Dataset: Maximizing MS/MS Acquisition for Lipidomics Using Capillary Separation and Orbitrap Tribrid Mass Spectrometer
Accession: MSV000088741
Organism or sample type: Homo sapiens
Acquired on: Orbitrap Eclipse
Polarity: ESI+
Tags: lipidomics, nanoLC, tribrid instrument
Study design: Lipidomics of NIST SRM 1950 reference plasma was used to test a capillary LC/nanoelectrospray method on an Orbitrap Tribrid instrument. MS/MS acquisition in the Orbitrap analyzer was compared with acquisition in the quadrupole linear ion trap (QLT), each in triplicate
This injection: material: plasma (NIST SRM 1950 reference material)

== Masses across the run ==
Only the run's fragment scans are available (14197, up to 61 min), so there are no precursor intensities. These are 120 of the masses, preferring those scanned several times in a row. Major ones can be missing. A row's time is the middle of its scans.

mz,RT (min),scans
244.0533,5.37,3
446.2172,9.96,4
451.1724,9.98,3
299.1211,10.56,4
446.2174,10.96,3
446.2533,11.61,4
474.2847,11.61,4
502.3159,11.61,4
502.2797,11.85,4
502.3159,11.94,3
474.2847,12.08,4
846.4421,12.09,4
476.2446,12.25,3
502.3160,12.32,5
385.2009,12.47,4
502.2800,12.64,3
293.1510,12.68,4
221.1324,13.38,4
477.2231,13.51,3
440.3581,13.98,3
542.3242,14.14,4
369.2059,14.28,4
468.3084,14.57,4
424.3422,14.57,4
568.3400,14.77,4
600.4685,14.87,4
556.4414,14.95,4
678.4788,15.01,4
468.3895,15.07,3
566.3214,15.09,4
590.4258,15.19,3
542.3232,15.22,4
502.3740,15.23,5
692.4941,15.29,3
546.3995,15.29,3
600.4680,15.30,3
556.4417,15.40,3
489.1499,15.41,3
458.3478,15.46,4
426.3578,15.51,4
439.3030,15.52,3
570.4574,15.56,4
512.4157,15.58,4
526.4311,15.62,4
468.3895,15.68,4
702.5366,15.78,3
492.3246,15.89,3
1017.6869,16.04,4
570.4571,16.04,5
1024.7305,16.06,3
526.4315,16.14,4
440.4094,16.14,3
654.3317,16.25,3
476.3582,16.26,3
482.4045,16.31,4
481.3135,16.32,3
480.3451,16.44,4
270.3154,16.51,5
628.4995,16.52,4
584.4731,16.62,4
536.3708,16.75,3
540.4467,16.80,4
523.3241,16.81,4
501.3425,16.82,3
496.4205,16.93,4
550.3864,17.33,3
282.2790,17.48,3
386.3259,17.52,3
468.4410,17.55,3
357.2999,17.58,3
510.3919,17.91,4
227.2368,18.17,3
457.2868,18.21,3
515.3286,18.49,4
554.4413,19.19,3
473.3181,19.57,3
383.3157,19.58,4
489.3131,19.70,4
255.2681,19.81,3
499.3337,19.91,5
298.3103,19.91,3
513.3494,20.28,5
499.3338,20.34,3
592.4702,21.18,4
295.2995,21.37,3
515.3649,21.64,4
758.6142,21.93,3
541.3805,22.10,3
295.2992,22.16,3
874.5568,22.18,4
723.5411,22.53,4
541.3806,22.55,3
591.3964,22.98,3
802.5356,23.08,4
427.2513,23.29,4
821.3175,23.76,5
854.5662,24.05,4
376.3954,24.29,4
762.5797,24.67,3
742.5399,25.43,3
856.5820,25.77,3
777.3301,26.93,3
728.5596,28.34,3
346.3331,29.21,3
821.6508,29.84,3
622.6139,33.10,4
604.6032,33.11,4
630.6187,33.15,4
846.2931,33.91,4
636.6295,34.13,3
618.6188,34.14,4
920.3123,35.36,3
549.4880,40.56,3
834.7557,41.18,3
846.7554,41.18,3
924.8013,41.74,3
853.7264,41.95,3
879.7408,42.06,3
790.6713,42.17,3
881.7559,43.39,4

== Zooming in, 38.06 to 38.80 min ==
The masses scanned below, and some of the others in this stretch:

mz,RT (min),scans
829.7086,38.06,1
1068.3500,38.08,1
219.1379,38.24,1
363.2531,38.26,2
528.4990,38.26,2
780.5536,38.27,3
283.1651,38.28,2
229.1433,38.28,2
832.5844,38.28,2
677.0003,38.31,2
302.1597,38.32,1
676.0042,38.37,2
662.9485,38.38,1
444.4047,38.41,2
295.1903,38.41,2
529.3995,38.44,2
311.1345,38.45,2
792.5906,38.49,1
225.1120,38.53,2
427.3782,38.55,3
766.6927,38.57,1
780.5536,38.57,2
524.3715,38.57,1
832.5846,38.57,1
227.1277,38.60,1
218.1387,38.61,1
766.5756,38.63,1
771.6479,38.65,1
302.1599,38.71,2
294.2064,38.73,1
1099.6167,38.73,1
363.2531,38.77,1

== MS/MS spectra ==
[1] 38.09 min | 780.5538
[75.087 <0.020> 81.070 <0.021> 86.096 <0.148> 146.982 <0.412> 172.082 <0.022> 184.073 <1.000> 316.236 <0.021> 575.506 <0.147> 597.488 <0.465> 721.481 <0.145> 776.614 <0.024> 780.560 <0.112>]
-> Composition C42H80NNaO8P+; not identified further. Likely class: Glycerophospholipids.
Assigned peaks: 597.488 C39H65O4+; 575.506 C40H65NO+•; 146.982 C2H5NaO4P+; 86.096 C5H12N+

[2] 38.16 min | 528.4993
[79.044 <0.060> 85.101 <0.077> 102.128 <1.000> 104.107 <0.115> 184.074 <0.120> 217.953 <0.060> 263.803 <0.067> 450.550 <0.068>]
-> Candidate ion formulas, none certain: C32H66NO4+, score 0.73. Under C32H66NO4+: assigned ions: 104.107 C5H14NO+, 102.128 C6H16N+, 85.101 C6H13+. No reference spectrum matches.

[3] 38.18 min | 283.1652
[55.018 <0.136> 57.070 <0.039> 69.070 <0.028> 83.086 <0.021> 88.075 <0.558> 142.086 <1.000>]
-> Best ion formula, uncertain: C14H23N2O4+.
Assigned peaks: 142.086 C7H12NO2+ (loss of C7H11NO2); 88.075 C4H10NO+ (loss of C10H13NO3); 55.018 C3H3O+

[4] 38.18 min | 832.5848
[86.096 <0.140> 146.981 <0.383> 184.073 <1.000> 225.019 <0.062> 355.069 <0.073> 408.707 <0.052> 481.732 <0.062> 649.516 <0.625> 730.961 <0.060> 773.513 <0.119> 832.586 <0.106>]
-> Composition C46H84NNaO8P+; not identified further. Likely class: Glycerophospholipids. A better scan would help confirm this.
Assigned peaks: 832.586 C46H84NNaO8P+ precursor; 146.981 C2H5NaO4P+; 86.096 C5H12N+

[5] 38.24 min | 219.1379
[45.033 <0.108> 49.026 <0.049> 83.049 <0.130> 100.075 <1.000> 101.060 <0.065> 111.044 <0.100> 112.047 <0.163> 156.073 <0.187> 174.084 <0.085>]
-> Low-mass fragments fit 111.044 C6H7O2+, 83.049 C5H7O+, 45.033 C2H5O+. No formula scored well. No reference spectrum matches.

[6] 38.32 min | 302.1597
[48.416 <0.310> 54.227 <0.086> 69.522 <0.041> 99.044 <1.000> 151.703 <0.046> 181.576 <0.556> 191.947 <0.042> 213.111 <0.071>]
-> Composition C14H24NO6+; not identified further.
Assigned peaks: 213.111 C11H17O4+ (loss of C3H7NO2); 99.044 C5H7O2+

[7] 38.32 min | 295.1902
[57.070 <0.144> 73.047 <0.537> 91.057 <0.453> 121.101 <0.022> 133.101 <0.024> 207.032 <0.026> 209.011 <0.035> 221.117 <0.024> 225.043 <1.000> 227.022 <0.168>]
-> Likely siloxane background ion.

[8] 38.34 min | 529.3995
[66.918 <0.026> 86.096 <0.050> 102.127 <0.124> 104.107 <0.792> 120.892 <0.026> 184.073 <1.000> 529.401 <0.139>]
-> Candidate ion formulas, none certain: C32H53N2O4+, score 0.56. Under C32H53N2O4+: peaks explained: 104.107 C5H14NO+, 102.127 C6H16N+, 86.096 C5H12N+. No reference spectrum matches.

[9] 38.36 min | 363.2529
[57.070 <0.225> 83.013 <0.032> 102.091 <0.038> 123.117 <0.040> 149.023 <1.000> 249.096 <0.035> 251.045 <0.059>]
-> Ion C22H35O4+, likely [M+H]+ of C22H34O4; structure open. Likely class: Benzene and substituted derivatives.
Assigned peaks: 149.023 C8H5O3+; 57.070 C4H9+
Ranked candidates for C22H34O4 [M+H]+: 0.09 Diheptyl phthalate, CCCCCCCOC(=O)c1ccccc1C(=O)OCCCCCCC; 0.05 2-tetradecoxycarbonylbenzoic acid, CCCCCCCCCCCCCCOC(=O)c1ccccc1C(=O)O; 0.04 Diisoheptyl phthalate, CC(C)CCCCOC(=O)c1ccccc1C(=O)OCCCCC(C)C; 0.82 other

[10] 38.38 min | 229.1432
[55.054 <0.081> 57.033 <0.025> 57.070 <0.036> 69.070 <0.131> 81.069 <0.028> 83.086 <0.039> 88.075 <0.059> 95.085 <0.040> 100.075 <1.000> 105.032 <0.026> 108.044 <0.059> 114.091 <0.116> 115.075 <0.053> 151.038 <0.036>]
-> Best ion formula, uncertain: C12H21O4+. Another ion of the same compound would help confirm this. Some main peaks are unassigned, so the spectrum may be mixed.

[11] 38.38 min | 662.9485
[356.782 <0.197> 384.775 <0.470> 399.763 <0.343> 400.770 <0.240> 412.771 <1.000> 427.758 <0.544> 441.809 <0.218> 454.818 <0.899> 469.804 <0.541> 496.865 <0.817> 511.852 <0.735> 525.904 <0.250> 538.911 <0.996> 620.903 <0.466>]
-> Likely inorganic or metal-containing ion.

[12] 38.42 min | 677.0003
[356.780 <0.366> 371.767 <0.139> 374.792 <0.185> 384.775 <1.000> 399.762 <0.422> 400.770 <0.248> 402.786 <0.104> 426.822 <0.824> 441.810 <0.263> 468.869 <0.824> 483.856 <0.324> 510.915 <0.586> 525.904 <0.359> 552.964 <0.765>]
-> Likely inorganic or metal-containing ion.

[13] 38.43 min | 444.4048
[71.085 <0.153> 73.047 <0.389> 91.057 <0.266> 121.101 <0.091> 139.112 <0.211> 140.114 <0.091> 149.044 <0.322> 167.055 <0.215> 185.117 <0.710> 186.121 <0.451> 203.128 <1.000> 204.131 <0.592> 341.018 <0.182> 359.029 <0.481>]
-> Ion C26H54NO4+, likely [M+NH4]+ of C26H50O4; structure open. Some main peaks are unassigned, so the spectrum may be mixed.

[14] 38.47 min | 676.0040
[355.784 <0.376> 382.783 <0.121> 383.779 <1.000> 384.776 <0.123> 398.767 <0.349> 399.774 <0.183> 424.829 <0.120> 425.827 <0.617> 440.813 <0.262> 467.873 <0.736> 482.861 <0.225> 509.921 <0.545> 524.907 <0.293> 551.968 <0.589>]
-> Likely inorganic or metal-containing ion.

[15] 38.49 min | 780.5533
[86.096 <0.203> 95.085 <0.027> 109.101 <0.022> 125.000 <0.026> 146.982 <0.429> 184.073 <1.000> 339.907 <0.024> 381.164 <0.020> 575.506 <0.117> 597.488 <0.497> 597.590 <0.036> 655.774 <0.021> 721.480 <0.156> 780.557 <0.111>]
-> Composition C42H80NNaO8P+; not identified further. Likely class: Glycerophospholipids.
Assigned peaks: 780.557 C42H80NNaO8P+ precursor; 597.488 C39H65O4+; 575.506 C40H65NO+•; 146.982 C2H5NaO4P+; 86.096 C5H12N+

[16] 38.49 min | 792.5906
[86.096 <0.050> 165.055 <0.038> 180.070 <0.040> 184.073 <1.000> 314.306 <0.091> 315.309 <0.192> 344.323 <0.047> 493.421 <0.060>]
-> Level 3: PC O-38:6 | C46H82NO7P | [M+H]+. Only the total of carbons and double bonds is known.
Assigned peaks: 184.073 C5H15NO4P+; 86.096 C5H12N+

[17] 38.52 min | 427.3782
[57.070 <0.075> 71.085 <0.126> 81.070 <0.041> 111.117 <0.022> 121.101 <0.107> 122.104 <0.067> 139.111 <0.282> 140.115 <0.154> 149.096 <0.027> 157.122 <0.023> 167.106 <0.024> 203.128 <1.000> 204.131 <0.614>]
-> Ion C26H51O4+, likely [M+H]+ of C26H50O4; structure open.
Assigned peaks: 203.128 C10H19O4+; 139.111 C9H15O+; 121.101 C9H13+; 81.070 C6H9+; 71.085 C5H11+; 57.070 C4H9+

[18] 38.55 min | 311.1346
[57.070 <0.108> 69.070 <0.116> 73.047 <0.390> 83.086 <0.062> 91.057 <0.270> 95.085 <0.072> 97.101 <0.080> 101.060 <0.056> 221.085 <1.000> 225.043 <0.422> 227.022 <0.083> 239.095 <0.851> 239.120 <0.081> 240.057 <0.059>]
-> Likely siloxane background ion.

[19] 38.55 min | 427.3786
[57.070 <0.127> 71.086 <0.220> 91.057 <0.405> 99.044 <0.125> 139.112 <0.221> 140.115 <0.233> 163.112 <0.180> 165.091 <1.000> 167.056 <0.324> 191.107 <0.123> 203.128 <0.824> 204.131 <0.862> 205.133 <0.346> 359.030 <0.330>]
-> Ion C26H51O4+, likely [M+H]+ of C26H50O4; structure open.
Assigned peaks: 203.128 C10H19O4+; 165.091 C10H13O2+; 163.112 C11H15O+; 139.112 C9H15O+; 99.044 C5H7O2+; 71.086 C5H11+; 57.070 C4H9+
Ranked candidates for C26H50O4 [M+H]+: 0.25 Dioctyl sebacate, CCCCCCCCOC(=O)CCCCCCCCC(=O)OCCCCCCCC; 0.22 bis (2ethylhexyl) sebacate, CCCCC(CC)COC(=O)CCCCCCCCC(=O)OCC(CC)CCCC; 0.04 bis(6-methylheptyl) decanedioate, CC(C)CCCCCOC(=O)CCCCCCCCC(=O)OCCCCCC(C)C; 0.49 other

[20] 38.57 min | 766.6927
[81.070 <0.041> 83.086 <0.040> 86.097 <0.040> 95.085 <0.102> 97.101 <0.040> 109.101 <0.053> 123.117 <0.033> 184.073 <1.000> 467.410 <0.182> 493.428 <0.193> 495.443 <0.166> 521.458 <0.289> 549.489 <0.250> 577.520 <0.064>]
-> [M+NH4]+ of TG 44:1, C47H88O6 (rule-based lipid annotation).
Assigned peaks: 109.101 C8H13+; 97.101 C7H13+; 95.085 C7H11+; 83.086 C6H11+; 81.070 C6H9+

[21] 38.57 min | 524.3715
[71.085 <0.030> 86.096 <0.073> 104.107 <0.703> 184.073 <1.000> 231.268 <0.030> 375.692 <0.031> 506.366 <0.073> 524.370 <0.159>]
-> lysophosphatidylcholine; LPC 18:0; C26H54NO7P; [M+H]+. Branching and the place of the chain on the backbone are not determined.
Assigned peaks: 524.370 C26H55NO7P+ precursor; 184.073 C5H15NO4P+; 104.107 C5H14NO+; 86.096 C5H12N+

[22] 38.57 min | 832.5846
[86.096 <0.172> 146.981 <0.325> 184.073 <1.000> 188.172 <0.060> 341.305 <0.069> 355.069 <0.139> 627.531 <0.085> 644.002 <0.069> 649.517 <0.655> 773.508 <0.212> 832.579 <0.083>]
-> Composition C46H84NNaO8P+; not identified further. Likely class: Glycerophospholipids.
Assigned peaks: 832.579 C46H84NNaO8P+ precursor; 773.508 C43H75NaO8P+ (loss of C3H9N); 146.981 C2H5NaO4P+; 86.096 C5H12N+

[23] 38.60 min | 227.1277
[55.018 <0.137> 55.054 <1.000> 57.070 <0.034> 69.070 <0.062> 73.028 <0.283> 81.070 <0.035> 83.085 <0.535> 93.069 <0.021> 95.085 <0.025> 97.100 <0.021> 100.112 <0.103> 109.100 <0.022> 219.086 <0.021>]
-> Composition C12H19O4+; not identified further.
Assigned peaks: 83.085 C6H11+ (loss of C6H8O4); 73.028 C3H5O2+ (loss of C9H14O2); 69.070 C5H9+ (loss of C7H10O4); 55.054 C4H7+ (loss of C8H12O4); 55.018 C3H3O+ (loss of C9H16O3)

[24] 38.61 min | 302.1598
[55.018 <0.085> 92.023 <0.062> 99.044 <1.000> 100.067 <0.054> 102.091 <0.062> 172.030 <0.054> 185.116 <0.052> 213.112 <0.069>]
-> Ion C14H24NO6+, likely [M+NH4]+ of C14H20O6; structure open.
Assigned peaks: 213.112 C11H17O4+ (loss of C3H7NO2); 185.116 C10H17O3+ (loss of C4H7NO3); 99.044 C5H7O2+; 55.018 C3H3O+

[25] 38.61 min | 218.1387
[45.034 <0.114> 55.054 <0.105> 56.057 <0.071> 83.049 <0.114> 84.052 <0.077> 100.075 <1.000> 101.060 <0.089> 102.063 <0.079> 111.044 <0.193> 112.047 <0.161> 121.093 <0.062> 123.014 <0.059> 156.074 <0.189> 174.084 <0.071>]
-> Composition C10H20NO4+; not identified further.
Assigned peaks: 111.044 C6H7O2+; 101.060 C5H9O2+ (loss of C5H11NO2); 100.075 C5H10NO+ (loss of C5H10O3); 83.049 C5H7O+ (loss of C5H13NO3); 55.054 C4H7+ (loss of C6H13NO4); 45.034 C2H5O+ (loss of C8H15NO3)

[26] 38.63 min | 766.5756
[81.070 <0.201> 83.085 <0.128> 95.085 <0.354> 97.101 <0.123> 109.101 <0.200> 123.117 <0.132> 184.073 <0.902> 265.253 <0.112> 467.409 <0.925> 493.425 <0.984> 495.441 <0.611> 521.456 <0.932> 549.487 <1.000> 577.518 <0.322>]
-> [M+H]+ of PC O-36:5, C44H80NO7P (rule-based lipid annotation). Only the total of carbons and double bonds is known.
Assigned peaks: 577.518 C37H69O4+ (loss of C7H12NO3P); 549.487 C35H65O4+; 521.456 C33H61O4+; 495.441 C31H59O4+; 493.425 C31H57O4+; 467.409 C29H55O4+; 184.073 C5H15NO4P+; 123.117 C9H15+; 109.101 C8H13+; 97.101 C7H13+; 95.085 C7H11+; 83.085 C6H11+; 81.070 C6H9+

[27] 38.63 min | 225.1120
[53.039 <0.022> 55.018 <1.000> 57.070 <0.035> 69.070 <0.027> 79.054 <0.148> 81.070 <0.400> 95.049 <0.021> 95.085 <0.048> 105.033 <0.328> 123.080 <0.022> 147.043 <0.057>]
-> Composition C12H17O4+; not identified further.
Assigned peaks: 147.043 C9H7O2+; 105.033 C7H5O+ (loss of C5H12O3); 95.085 C7H11+ (loss of C5H6O4); 81.070 C6H9+ (loss of C6H8O4); 79.054 C6H7+ (loss of C6H10O4); 55.018 C3H3O+ (loss of C9H14O3)

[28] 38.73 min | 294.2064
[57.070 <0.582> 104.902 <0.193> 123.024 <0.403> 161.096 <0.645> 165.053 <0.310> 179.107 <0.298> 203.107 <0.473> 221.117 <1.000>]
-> Composition C17H28NO3+; not identified further.
Assigned peaks: 221.117 C13H17O3+ (loss of C4H11N); 165.053 C9H9O3+ (loss of C8H19N); 161.096 C11H13O+ (loss of C6H15NO2); 57.070 C4H9+

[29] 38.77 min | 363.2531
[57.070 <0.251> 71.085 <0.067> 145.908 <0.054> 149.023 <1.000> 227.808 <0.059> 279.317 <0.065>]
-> Ion C22H35O4+, likely [M+H]+ of C22H34O4; structure open.
Assigned peaks: 149.023 C8H5O3+; 71.085 C5H11+; 57.070 C4H9+
Ranked candidates for C22H34O4 [M+H]+: 0.16 Diheptyl phthalate, CCCCCCCOC(=O)c1ccccc1C(=O)OCCCCCCC; 0.15 Diisoheptyl phthalate, CC(C)CCCCOC(=O)c1ccccc1C(=O)OCCCCC(C)C; 0.69 other

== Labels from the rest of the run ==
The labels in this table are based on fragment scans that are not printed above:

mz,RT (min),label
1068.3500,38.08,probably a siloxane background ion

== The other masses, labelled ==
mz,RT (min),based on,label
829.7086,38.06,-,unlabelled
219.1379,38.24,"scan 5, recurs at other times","unlabelled (perhaps background, or a peak's tail)"
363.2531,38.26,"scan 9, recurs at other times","probably C22H34O4 [M+H]+ (perhaps background, or a peak's tail)"
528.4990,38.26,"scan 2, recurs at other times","unlabelled (perhaps background, or a peak's tail)"
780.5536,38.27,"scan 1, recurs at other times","C42H80NNaO8P+ (perhaps background, or a peak's tail)"
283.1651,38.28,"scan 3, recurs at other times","tentatively C14H23N2O4+ (perhaps background, or a peak's tail)"
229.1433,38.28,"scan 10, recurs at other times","tentatively C12H21O4+ (the spectrum may be mixed) (perhaps background, or a peak's tail)"
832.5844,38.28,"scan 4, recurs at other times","probably C46H84NNaO8P+ (perhaps background, or a peak's tail)"
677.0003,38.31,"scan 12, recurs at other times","probably an inorganic or metal-containing ion (perhaps background, or a peak's tail)"
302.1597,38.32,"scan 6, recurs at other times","C14H24NO6+ (perhaps background, or a peak's tail)"
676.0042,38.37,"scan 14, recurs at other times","probably an inorganic or metal-containing ion (perhaps background, or a peak's tail)"
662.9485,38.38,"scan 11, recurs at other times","probably an inorganic or metal-containing ion (perhaps background, or a peak's tail)"
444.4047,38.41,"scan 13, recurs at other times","probably C26H50O4 [M+NH4]+ (the spectrum may be mixed) (perhaps background, or a peak's tail)"
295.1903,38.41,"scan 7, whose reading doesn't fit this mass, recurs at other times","unlabelled (perhaps background, or a peak's tail)"
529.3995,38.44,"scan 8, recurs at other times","unlabelled (perhaps background, or a peak's tail)"
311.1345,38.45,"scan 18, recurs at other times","probably a siloxane background ion (perhaps background, or a peak's tail)"
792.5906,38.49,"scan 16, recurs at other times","PC O-38:6, C46H82NO7P [M+H]+ (perhaps background, or a peak's tail)"
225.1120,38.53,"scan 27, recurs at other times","C12H17O4+ (perhaps background, or a peak's tail)"
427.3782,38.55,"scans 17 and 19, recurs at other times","probably C26H50O4 [M+H]+ (perhaps background, or a peak's tail)"
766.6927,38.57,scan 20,"TG 44:1, C47H88O6 [M+NH4]+"
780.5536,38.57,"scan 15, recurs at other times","C42H80NNaO8P+ (perhaps background, or a peak's tail)"
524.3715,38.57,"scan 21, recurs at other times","LPC 18:0, C26H54NO7P [M+H]+ (perhaps background, or a peak's tail)"
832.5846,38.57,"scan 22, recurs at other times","C46H84NNaO8P+ (perhaps background, or a peak's tail)"
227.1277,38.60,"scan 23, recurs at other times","C12H19O4+ (perhaps background, or a peak's tail)"
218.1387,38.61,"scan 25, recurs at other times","C10H20NO4+ (perhaps background, or a peak's tail)"
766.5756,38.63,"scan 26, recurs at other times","PC O-36:5, C44H80NO7P [M+H]+ (perhaps background, or a peak's tail)"
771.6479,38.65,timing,probably [M+Na]+ of the molecule that gives 766.6927 (TG 44:1)
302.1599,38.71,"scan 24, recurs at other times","probably C14H20O6 [M+NH4]+ (perhaps background, or a peak's tail)"
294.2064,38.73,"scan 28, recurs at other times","C17H28NO3+ (perhaps background, or a peak's tail)"
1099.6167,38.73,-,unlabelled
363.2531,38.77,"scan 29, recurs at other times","probably C22H34O4 [M+H]+ (perhaps background, or a peak's tail)"

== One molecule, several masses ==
- At 38.57 min, 2 masses probably come from one molecule, TG 44:1 (C47H88O6): 766.6927 [M+NH4]+ and 771.6479 [M+Na]+.